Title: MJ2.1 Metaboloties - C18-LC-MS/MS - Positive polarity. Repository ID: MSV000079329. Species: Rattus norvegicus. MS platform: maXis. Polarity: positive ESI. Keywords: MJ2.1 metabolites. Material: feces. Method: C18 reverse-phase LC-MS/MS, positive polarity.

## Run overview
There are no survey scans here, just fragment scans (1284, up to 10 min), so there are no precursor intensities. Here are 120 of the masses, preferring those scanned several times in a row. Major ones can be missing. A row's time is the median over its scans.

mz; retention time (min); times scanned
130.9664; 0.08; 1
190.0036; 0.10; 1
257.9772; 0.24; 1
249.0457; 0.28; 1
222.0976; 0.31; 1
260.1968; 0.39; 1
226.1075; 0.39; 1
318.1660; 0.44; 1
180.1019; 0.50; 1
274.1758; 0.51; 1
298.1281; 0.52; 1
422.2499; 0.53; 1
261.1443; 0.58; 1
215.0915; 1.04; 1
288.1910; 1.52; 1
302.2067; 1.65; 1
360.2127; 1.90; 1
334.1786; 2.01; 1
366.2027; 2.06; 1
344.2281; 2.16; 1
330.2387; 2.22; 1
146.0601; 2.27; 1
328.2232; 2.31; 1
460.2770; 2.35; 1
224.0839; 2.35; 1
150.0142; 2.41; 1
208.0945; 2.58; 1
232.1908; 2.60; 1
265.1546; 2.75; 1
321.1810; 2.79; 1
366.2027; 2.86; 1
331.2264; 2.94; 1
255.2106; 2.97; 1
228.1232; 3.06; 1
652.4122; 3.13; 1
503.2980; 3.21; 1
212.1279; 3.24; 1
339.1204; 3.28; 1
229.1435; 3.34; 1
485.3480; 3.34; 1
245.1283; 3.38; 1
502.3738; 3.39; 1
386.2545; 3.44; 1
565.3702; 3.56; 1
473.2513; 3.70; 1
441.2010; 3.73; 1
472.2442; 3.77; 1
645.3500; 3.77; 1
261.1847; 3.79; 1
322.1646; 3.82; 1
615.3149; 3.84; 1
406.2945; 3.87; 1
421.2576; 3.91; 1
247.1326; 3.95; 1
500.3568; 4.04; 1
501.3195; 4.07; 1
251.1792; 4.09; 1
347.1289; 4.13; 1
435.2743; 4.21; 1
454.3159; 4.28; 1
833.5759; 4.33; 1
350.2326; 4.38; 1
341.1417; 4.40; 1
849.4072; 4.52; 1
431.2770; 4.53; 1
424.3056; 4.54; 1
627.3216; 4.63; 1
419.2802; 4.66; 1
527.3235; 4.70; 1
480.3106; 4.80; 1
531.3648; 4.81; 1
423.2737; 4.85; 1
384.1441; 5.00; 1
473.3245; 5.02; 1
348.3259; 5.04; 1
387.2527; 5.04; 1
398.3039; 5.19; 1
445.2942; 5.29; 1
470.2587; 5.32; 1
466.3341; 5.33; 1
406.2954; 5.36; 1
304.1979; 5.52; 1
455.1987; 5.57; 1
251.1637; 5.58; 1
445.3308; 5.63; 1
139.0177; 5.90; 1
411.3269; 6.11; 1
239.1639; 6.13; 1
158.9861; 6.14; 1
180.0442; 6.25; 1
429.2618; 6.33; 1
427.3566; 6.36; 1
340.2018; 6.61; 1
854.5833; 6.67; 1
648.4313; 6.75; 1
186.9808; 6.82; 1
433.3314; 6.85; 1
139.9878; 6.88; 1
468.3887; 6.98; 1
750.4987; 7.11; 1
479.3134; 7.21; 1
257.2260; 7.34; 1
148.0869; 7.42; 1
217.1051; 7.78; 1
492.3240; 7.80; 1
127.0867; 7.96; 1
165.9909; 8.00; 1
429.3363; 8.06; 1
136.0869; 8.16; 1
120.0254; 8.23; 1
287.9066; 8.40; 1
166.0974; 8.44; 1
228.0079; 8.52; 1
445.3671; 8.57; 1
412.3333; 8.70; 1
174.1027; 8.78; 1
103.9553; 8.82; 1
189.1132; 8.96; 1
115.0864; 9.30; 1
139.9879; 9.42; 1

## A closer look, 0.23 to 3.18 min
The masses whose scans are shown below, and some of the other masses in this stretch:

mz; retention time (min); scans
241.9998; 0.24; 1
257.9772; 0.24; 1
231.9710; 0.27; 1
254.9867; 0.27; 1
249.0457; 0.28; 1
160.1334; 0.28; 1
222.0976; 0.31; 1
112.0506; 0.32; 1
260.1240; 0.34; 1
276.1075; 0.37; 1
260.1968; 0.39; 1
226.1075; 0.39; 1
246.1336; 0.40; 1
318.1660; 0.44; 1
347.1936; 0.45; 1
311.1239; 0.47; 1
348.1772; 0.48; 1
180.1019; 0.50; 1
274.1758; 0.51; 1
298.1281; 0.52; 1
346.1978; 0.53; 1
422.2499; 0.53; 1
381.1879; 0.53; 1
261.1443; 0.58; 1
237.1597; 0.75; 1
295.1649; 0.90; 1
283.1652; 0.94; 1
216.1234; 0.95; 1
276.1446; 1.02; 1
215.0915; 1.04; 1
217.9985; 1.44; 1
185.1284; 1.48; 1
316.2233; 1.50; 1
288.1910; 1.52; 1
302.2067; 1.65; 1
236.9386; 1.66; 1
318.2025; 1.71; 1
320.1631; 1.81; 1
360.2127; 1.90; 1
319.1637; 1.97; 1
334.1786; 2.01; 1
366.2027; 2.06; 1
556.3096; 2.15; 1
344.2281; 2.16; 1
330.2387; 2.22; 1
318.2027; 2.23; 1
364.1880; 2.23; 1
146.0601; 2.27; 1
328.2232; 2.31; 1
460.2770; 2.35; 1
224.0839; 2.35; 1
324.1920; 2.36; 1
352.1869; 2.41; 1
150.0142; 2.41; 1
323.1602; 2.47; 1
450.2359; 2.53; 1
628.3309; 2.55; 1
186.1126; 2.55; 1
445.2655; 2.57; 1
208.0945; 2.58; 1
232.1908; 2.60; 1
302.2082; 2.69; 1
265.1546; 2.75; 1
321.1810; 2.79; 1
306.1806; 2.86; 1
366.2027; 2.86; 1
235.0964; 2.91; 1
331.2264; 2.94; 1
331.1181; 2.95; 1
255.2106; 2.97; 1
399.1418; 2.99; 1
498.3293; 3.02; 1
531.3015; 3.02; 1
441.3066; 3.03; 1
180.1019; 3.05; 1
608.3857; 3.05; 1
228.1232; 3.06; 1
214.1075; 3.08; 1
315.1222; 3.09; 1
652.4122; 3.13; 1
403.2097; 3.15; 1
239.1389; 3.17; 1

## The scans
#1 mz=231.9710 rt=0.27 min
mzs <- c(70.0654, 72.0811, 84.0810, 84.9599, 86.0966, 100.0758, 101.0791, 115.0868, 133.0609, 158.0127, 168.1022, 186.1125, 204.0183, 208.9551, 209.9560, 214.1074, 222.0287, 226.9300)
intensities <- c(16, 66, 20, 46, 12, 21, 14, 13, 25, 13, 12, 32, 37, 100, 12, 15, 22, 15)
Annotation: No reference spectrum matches. No confident formula.

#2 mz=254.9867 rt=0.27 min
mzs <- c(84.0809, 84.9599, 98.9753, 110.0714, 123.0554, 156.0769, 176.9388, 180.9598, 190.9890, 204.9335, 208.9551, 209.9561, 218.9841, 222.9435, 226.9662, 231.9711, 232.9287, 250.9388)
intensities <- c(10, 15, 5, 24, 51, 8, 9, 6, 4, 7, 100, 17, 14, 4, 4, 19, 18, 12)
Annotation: Likely inorganic or metal-containing ion. Estimated probability 0.80.

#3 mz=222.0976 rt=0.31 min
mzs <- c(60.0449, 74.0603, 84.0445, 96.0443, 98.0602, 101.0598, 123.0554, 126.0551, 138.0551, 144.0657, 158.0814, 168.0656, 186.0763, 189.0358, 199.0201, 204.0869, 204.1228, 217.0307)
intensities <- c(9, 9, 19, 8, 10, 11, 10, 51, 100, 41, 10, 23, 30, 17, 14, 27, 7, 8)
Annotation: C8H16NO6+; most likely C8H15NO6 as [M+H]+. No structure assigned. Estimated probability 0.95.
Ranked candidates for C8H15NO6 [M+H]+:
  N-Acetyl-D-Mannosamine, CC(=O)NC(C=O)C(O)C(O)C(O)CO: 0.11
  N-acetylglucosamine, CC(=O)NC1C(O)OC(CO)C(O)C1O: 0.10
  CN(C=O)C1C(O)OC(CO)C(O)C1O: 0.04
  not listed: 0.75

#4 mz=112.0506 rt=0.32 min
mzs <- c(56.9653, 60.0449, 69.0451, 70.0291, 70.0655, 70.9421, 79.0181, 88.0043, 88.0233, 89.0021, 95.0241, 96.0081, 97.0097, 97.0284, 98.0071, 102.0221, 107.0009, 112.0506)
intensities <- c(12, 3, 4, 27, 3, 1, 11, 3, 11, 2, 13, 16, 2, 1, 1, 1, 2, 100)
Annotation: C4H6N3O+; most likely C4H5N3O as [M+H]+. No structure assigned.

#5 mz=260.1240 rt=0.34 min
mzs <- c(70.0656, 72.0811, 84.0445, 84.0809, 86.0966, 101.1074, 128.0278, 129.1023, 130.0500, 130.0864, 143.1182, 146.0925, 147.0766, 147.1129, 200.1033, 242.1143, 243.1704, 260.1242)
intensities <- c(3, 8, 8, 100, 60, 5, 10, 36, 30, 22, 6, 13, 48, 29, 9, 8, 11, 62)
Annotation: C10H18N3O5+; most likely C10H17N3O5 as [M+H]+. No structure assigned. Estimated probability 0.96.

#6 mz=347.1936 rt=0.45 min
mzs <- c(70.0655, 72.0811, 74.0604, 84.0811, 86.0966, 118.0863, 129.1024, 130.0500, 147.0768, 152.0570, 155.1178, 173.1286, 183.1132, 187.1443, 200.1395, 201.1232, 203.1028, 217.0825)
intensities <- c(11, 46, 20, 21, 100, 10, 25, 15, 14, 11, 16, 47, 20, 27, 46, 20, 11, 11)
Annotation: C14H27N4O6+; most likely C14H26N4O6 as [M+H]+. No structure assigned. Estimated probability 0.99.

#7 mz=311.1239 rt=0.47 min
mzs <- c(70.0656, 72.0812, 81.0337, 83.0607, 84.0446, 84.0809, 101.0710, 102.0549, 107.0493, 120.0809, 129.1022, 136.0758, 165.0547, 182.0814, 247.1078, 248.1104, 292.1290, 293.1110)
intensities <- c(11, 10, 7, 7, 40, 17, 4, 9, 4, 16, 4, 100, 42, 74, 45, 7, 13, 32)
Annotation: Level 2: alpha-Glutamyl-Tyrosine | C14H18N2O6 | [M+H]+ | NC(CCC(=O)O)C(=O)NC(Cc1ccc(O)cc1)C(=O)O

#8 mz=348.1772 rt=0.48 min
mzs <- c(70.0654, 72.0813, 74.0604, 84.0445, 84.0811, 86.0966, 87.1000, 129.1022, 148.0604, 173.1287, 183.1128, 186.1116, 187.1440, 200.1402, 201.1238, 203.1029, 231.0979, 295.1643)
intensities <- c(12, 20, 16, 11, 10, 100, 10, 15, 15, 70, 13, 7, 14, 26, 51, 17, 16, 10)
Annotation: C14H26N3O7+; most likely C14H25N3O7 as [M+H]+. No structure assigned. Estimated probability 0.99.
Ranked candidates for C14H25N3O7 [M+H]+:
  Leu-Ser-Glu, CC(C)CC(N)C(=O)NC(CO)C(=O)NC(CCC(=O)O)C(=O)O: 0.15
  not listed: 0.85

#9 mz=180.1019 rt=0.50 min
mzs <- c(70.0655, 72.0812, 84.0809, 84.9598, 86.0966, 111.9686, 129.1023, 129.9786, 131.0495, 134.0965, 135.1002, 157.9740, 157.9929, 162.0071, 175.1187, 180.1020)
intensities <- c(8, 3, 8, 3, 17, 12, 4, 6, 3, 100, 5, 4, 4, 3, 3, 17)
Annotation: Ion formula C10H14NO2+; adduct and structure open. Possibly formed in the source. Estimated probability 1.00.

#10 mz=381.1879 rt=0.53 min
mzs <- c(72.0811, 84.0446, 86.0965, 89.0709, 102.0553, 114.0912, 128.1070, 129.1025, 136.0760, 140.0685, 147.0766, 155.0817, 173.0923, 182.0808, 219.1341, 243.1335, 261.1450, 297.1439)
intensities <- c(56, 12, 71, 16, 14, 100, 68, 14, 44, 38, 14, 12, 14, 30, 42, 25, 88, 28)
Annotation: C15H29N2O9+; most likely C15H28N2O9 as [M+H]+. No structure assigned. Estimated probability 0.91.

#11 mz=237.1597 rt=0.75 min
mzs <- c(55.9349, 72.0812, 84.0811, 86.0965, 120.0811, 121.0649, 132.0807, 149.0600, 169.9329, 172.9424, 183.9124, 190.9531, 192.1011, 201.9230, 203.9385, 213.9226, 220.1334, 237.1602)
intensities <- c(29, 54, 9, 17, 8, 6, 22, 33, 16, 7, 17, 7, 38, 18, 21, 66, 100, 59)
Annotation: Ion formula C13H21N2O2+; adduct and structure open. Estimated probability 0.99.
Ranked candidates for C13H20N2O2 [M+H]+:
  N-(4-aminobutyl)-3-(2-hydroxyphenyl)propanamide, NCCCCNC(=O)CCc1ccccc1O: 0.13
  N-(4-aminobutyl)-3-(4-hydroxyphenyl)propanimidic acid, NCCCCNC(=O)CCc1ccc(O)cc1: 0.05
  NCCCCNC(=O)C(O)Cc1ccccc1 (in silico): 0.03
  not listed: 0.79

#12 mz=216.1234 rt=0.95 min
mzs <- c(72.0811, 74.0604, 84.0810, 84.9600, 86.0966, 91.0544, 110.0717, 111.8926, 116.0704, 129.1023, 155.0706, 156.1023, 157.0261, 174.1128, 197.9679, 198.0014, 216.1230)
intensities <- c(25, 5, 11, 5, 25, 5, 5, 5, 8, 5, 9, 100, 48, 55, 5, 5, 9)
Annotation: C10H18NO4+; most likely C10H17NO4 as [M+H]+. No structure assigned. Estimated probability 0.82.

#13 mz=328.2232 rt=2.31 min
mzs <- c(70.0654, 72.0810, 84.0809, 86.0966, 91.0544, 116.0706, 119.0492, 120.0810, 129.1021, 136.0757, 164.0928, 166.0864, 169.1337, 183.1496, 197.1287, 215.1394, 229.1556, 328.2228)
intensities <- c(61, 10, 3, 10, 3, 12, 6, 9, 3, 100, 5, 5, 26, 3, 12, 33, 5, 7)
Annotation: Tentatively Ile-Pro-Val, CCC(C)C(N)C(=O)N1CCCC1C(=O)NC(C(=O)O)C(C)C or a related isomer (C16H29N3O4, [M+H]+). Estimated probability 0.52.

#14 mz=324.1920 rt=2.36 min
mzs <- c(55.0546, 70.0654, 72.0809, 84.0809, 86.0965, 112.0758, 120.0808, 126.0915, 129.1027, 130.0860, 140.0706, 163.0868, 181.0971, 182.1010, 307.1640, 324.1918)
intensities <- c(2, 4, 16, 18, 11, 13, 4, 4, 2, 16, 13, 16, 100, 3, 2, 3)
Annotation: Formula only (level 4): C16H25N3O4, [M+H]+.

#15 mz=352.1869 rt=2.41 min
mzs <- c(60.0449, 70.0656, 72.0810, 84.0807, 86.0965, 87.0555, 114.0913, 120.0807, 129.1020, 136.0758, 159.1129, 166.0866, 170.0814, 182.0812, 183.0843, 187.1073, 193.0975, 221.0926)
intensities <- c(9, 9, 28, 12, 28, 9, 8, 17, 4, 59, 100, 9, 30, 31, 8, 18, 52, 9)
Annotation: C17H26N3O5+; most likely C17H25N3O5 as [M+H]+. No structure assigned. Estimated probability 0.97.
Ranked candidates for C17H25N3O5 [M+H]+:
  Gly-Tyr-Ile, CCC(C)C(NC(=O)C(Cc1ccc(O)cc1)NC(=O)CN)C(=O)O: 0.11
  Gly-Tyr-Leu, CC(C)CC(NC(=O)C(Cc1ccc(O)cc1)NC(=O)CN)C(=O)O: 0.10
  not listed: 0.79

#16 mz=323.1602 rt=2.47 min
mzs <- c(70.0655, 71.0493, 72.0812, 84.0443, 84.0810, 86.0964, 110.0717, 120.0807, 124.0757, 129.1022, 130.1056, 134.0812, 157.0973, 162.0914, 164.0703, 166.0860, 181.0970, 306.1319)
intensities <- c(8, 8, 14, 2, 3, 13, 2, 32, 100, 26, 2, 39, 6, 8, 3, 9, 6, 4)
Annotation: Ion formula probably C16H23N2O5+. Estimated probability 0.66.

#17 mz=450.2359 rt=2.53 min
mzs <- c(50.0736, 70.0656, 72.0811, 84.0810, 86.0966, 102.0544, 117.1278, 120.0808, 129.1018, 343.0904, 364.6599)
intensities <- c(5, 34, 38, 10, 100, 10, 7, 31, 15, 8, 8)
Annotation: C21H32N5O6+; most likely C21H31N5O6 as [M+H]+. No structure assigned. Estimated probability 0.91.

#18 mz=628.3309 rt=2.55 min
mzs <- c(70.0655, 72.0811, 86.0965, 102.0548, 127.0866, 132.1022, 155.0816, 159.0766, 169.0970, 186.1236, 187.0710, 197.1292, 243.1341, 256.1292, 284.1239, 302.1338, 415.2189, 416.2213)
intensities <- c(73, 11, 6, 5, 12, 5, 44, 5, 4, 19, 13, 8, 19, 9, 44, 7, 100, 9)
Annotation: C27H46N7O10+; most likely C27H45N7O10 as [M+H]+. No structure assigned. Estimated probability 0.93. Class: Carboxylic acids and derivatives.

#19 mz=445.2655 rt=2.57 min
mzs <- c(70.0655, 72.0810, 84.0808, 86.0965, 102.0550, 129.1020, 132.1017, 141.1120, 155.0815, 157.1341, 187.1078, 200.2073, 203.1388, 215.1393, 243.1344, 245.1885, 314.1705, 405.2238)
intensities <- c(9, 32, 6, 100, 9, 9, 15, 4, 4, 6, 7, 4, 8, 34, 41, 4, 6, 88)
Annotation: C20H37N4O7+; most likely C20H36N4O7 as [M+H]+. No structure assigned. Estimated probability 0.90.

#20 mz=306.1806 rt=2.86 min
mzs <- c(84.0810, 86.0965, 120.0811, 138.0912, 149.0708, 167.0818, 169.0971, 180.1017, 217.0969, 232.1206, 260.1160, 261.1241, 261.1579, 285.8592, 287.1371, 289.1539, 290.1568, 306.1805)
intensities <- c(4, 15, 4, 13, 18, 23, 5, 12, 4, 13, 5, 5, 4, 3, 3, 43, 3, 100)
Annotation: Ion formula probably C16H24N3O3+. Estimated probability 0.86.

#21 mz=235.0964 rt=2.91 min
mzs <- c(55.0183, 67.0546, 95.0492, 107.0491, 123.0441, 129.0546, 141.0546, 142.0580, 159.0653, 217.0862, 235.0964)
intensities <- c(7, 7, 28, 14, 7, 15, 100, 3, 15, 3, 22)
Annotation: C13H15O4+; most likely C13H14O4 as [M+H]+. No structure assigned. Estimated probability 0.98.

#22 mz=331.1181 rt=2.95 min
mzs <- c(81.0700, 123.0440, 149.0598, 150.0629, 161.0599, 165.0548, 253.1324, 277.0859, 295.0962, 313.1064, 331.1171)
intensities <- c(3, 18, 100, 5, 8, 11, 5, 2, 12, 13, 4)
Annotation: C18H19O6+; most likely C18H18O6 as [M+H]+. No structure assigned. Estimated probability 0.99.
Ranked candidates for C18H18O6 [M+H]+:
  3,4-bis[(3,4-dihydroxyphenyl)methyl]oxolan-2-one, O=C1OCC(Cc2ccc(O)c(O)c2)C1Cc1ccc(O)c(O)c1: 0.13
  O=C1OCC(Cc2cc(O)cc(O)c2)C1Cc1cc(O)cc(O)c1 (in silico): 0.06
  not listed: 0.81

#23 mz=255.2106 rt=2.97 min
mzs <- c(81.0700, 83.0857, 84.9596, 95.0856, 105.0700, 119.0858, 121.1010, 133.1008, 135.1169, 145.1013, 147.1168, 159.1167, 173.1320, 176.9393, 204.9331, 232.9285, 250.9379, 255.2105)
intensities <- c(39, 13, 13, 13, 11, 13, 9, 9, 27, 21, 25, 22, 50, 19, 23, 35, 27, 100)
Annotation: Ion formula C19H27+; adduct and structure open. Estimated probability 1.00.
Ranked candidates for C19H30O2 [M+H-2H2O]+:
  CC12C=CCC1C1C(O)CC3CC(O)CCC3(C)C1CC2: 0.07
  CC12C=CC3C(CCC4CC(O)CCC43C)C1CCC2O: 0.05
  Cetadiol, CC12CCC3C(CC=C4CC(O)CCC43C)C1CC(O)C2: 0.03
  not listed: 0.85

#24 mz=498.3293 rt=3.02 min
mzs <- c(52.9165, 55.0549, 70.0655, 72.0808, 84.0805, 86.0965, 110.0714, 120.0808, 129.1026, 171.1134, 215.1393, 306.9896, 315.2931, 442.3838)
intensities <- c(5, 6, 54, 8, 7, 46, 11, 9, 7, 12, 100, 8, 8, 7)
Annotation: C24H44N5O6+; most likely C24H43N5O6 as [M+H]+. No structure assigned. Estimated probability 0.96.

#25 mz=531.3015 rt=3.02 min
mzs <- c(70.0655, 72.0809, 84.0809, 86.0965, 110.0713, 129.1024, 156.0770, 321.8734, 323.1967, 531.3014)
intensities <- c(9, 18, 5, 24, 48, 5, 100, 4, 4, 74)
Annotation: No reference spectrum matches. Candidate ion formulas, none certain: C24H43N4O9+, score 0.17. Small ions: 129.1024 C6H13N2O+, 110.0713 C5H8N3+, 86.0965 C5H12N+, 72.0809 C4H10N+, 70.0655 C4H8N+. Often a marker: 110.0713 (histidine immonium), 86.0965 (leucine or isoleucine immonium); isomers are possible.

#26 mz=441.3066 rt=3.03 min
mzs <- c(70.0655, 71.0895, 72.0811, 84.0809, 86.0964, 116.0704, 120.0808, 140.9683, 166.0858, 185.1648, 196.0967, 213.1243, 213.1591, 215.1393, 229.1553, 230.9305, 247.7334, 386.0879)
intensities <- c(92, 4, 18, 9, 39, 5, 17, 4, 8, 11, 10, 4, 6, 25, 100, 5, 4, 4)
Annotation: C22H41N4O5+; most likely C22H40N4O5 as [M+H]+. No structure assigned. Estimated probability 0.97.

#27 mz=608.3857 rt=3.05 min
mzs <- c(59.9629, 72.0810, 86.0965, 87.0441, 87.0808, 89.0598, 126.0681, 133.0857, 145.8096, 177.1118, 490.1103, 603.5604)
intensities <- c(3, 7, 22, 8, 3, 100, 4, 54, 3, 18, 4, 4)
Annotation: Ion formula C26H58NO14+; adduct and structure open. Estimated probability 0.99.

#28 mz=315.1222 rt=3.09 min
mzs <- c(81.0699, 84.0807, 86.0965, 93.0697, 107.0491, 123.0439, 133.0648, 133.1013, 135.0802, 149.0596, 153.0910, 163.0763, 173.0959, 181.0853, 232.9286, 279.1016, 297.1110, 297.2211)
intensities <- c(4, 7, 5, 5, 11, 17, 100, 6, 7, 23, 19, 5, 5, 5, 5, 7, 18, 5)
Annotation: C18H19O5+; most likely C18H18O5 as [M+H]+. No structure assigned. Estimated probability 0.82.
Ranked candidates for C18H18O5 [M+H]+:
  5-Hydroxyenterolactone, O=C1OCC(Cc2cccc(O)c2)C1Cc1cc(O)cc(O)c1: 0.18
  6-Hydroxyenterolactone, O=C1OCC(Cc2cccc(O)c2)C1Cc1cc(O)ccc1O: 0.06
  4'-Hydroxyenterolactone, O=C1OCC(Cc2ccc(O)c(O)c2)C1Cc1cccc(O)c1: 0.06
  2-Hydroxyenterolactone, O=C1OCC(Cc2cccc(O)c2)C1Cc1cccc(O)c1O: 0.04
  4-Hydroxyenterolactone, O=C1OCC(Cc2cccc(O)c2)C1Cc1ccc(O)c(O)c1: 0.03
  not listed: 0.63

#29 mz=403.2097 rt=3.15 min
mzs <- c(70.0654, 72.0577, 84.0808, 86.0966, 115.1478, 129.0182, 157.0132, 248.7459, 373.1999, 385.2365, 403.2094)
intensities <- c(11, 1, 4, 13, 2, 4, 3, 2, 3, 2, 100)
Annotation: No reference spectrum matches. No confident formula. Mass differences fit CH2O to 373.1999. Small ions: 115.1478 C8H19+, 86.0966 C5H12N+, 84.0808 C5H10N+, 70.0654 C4H8N+. Often a marker: 86.0966 (leucine or isoleucine immonium), 84.0808 (lysine or pipecolate immonium), 70.0654 (proline immonium); isomers are possible.

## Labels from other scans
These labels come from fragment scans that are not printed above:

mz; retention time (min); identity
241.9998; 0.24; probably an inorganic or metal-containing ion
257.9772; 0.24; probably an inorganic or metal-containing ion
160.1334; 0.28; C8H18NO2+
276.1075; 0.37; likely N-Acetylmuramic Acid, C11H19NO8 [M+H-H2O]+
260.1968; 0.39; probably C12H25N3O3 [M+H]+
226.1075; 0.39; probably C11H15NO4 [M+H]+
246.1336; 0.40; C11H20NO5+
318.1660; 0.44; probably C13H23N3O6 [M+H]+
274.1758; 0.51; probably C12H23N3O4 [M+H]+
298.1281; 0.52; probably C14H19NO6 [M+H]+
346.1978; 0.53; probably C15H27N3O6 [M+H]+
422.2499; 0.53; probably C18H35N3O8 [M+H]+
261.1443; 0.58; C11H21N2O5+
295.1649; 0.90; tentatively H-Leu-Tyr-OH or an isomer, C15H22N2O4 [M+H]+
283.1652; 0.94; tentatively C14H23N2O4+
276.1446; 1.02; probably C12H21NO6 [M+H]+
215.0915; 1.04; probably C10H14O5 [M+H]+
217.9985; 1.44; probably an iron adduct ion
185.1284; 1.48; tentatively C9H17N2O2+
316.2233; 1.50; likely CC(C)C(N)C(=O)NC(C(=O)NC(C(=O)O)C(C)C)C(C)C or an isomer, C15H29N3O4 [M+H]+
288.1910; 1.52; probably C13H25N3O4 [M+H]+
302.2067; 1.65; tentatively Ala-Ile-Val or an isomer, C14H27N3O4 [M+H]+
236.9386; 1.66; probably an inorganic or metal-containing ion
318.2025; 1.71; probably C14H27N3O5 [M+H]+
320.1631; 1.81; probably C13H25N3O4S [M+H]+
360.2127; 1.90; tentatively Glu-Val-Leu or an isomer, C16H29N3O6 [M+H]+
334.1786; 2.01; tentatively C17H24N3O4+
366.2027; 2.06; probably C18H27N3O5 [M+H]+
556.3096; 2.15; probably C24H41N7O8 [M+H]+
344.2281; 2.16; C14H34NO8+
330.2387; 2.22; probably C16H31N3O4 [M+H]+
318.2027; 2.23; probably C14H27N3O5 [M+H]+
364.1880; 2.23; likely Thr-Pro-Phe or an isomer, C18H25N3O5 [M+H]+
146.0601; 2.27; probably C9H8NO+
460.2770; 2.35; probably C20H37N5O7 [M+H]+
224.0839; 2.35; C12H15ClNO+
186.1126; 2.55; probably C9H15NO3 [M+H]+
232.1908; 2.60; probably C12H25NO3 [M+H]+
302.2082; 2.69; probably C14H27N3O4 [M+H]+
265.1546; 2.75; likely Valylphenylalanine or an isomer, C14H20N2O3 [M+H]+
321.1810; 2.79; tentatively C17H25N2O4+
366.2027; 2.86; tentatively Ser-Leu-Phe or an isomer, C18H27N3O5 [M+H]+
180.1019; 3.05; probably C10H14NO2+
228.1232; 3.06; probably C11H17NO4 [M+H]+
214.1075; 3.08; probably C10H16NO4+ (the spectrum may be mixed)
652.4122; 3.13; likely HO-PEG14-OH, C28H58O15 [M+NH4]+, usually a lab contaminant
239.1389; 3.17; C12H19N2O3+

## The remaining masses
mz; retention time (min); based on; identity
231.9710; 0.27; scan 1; unknown
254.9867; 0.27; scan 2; probably an inorganic or metal-containing ion
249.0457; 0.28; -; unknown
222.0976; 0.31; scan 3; probably C8H15NO6 [M+H]+
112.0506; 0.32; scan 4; probably C4H5N3O [M+H]+
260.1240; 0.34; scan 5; probably C10H17N3O5 [M+H]+
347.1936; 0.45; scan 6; probably C14H26N4O6 [M+H]+
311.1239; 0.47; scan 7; putatively alpha-Glutamyl-Tyrosine, C14H18N2O6 [M+H]+
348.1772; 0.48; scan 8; probably C14H25N3O7 [M+H]+
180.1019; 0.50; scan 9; C10H14NO2+
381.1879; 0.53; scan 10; probably C15H28N2O9 [M+H]+
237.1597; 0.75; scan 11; C13H21N2O2+
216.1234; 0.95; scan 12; probably C10H17NO4 [M+H]+
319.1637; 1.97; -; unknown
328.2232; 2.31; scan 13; tentatively Ile-Pro-Val or an isomer, C16H29N3O4 [M+H]+
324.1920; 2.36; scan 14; probably C16H25N3O4 [M+H]+
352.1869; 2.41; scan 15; probably C17H25N3O5 [M+H]+
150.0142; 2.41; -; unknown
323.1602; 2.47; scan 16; tentatively C16H23N2O5+
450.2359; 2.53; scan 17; probably C21H31N5O6 [M+H]+
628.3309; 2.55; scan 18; probably C27H45N7O10 [M+H]+
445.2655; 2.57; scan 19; probably C20H36N4O7 [M+H]+
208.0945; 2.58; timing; probably [M+Na]+ of the molecule that gives 186.1126 (C9H15NO3)
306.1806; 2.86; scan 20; tentatively C16H24N3O3+
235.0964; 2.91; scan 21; probably C13H14O4 [M+H]+
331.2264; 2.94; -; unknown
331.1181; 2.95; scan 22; probably C18H18O6 [M+H]+
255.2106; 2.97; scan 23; C19H27+
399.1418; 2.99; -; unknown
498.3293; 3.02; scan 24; probably C24H43N5O6 [M+H]+
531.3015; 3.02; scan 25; unknown
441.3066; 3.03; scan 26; probably C22H40N4O5 [M+H]+
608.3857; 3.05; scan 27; C26H58NO14+
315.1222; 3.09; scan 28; probably C18H18O5 [M+H]+
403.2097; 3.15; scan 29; unknown

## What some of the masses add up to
- At 2.55 min, 2 masses probably come from one molecule, C9H15NO3: 186.1126 [M+H]+ and 208.0945 [M+Na]+.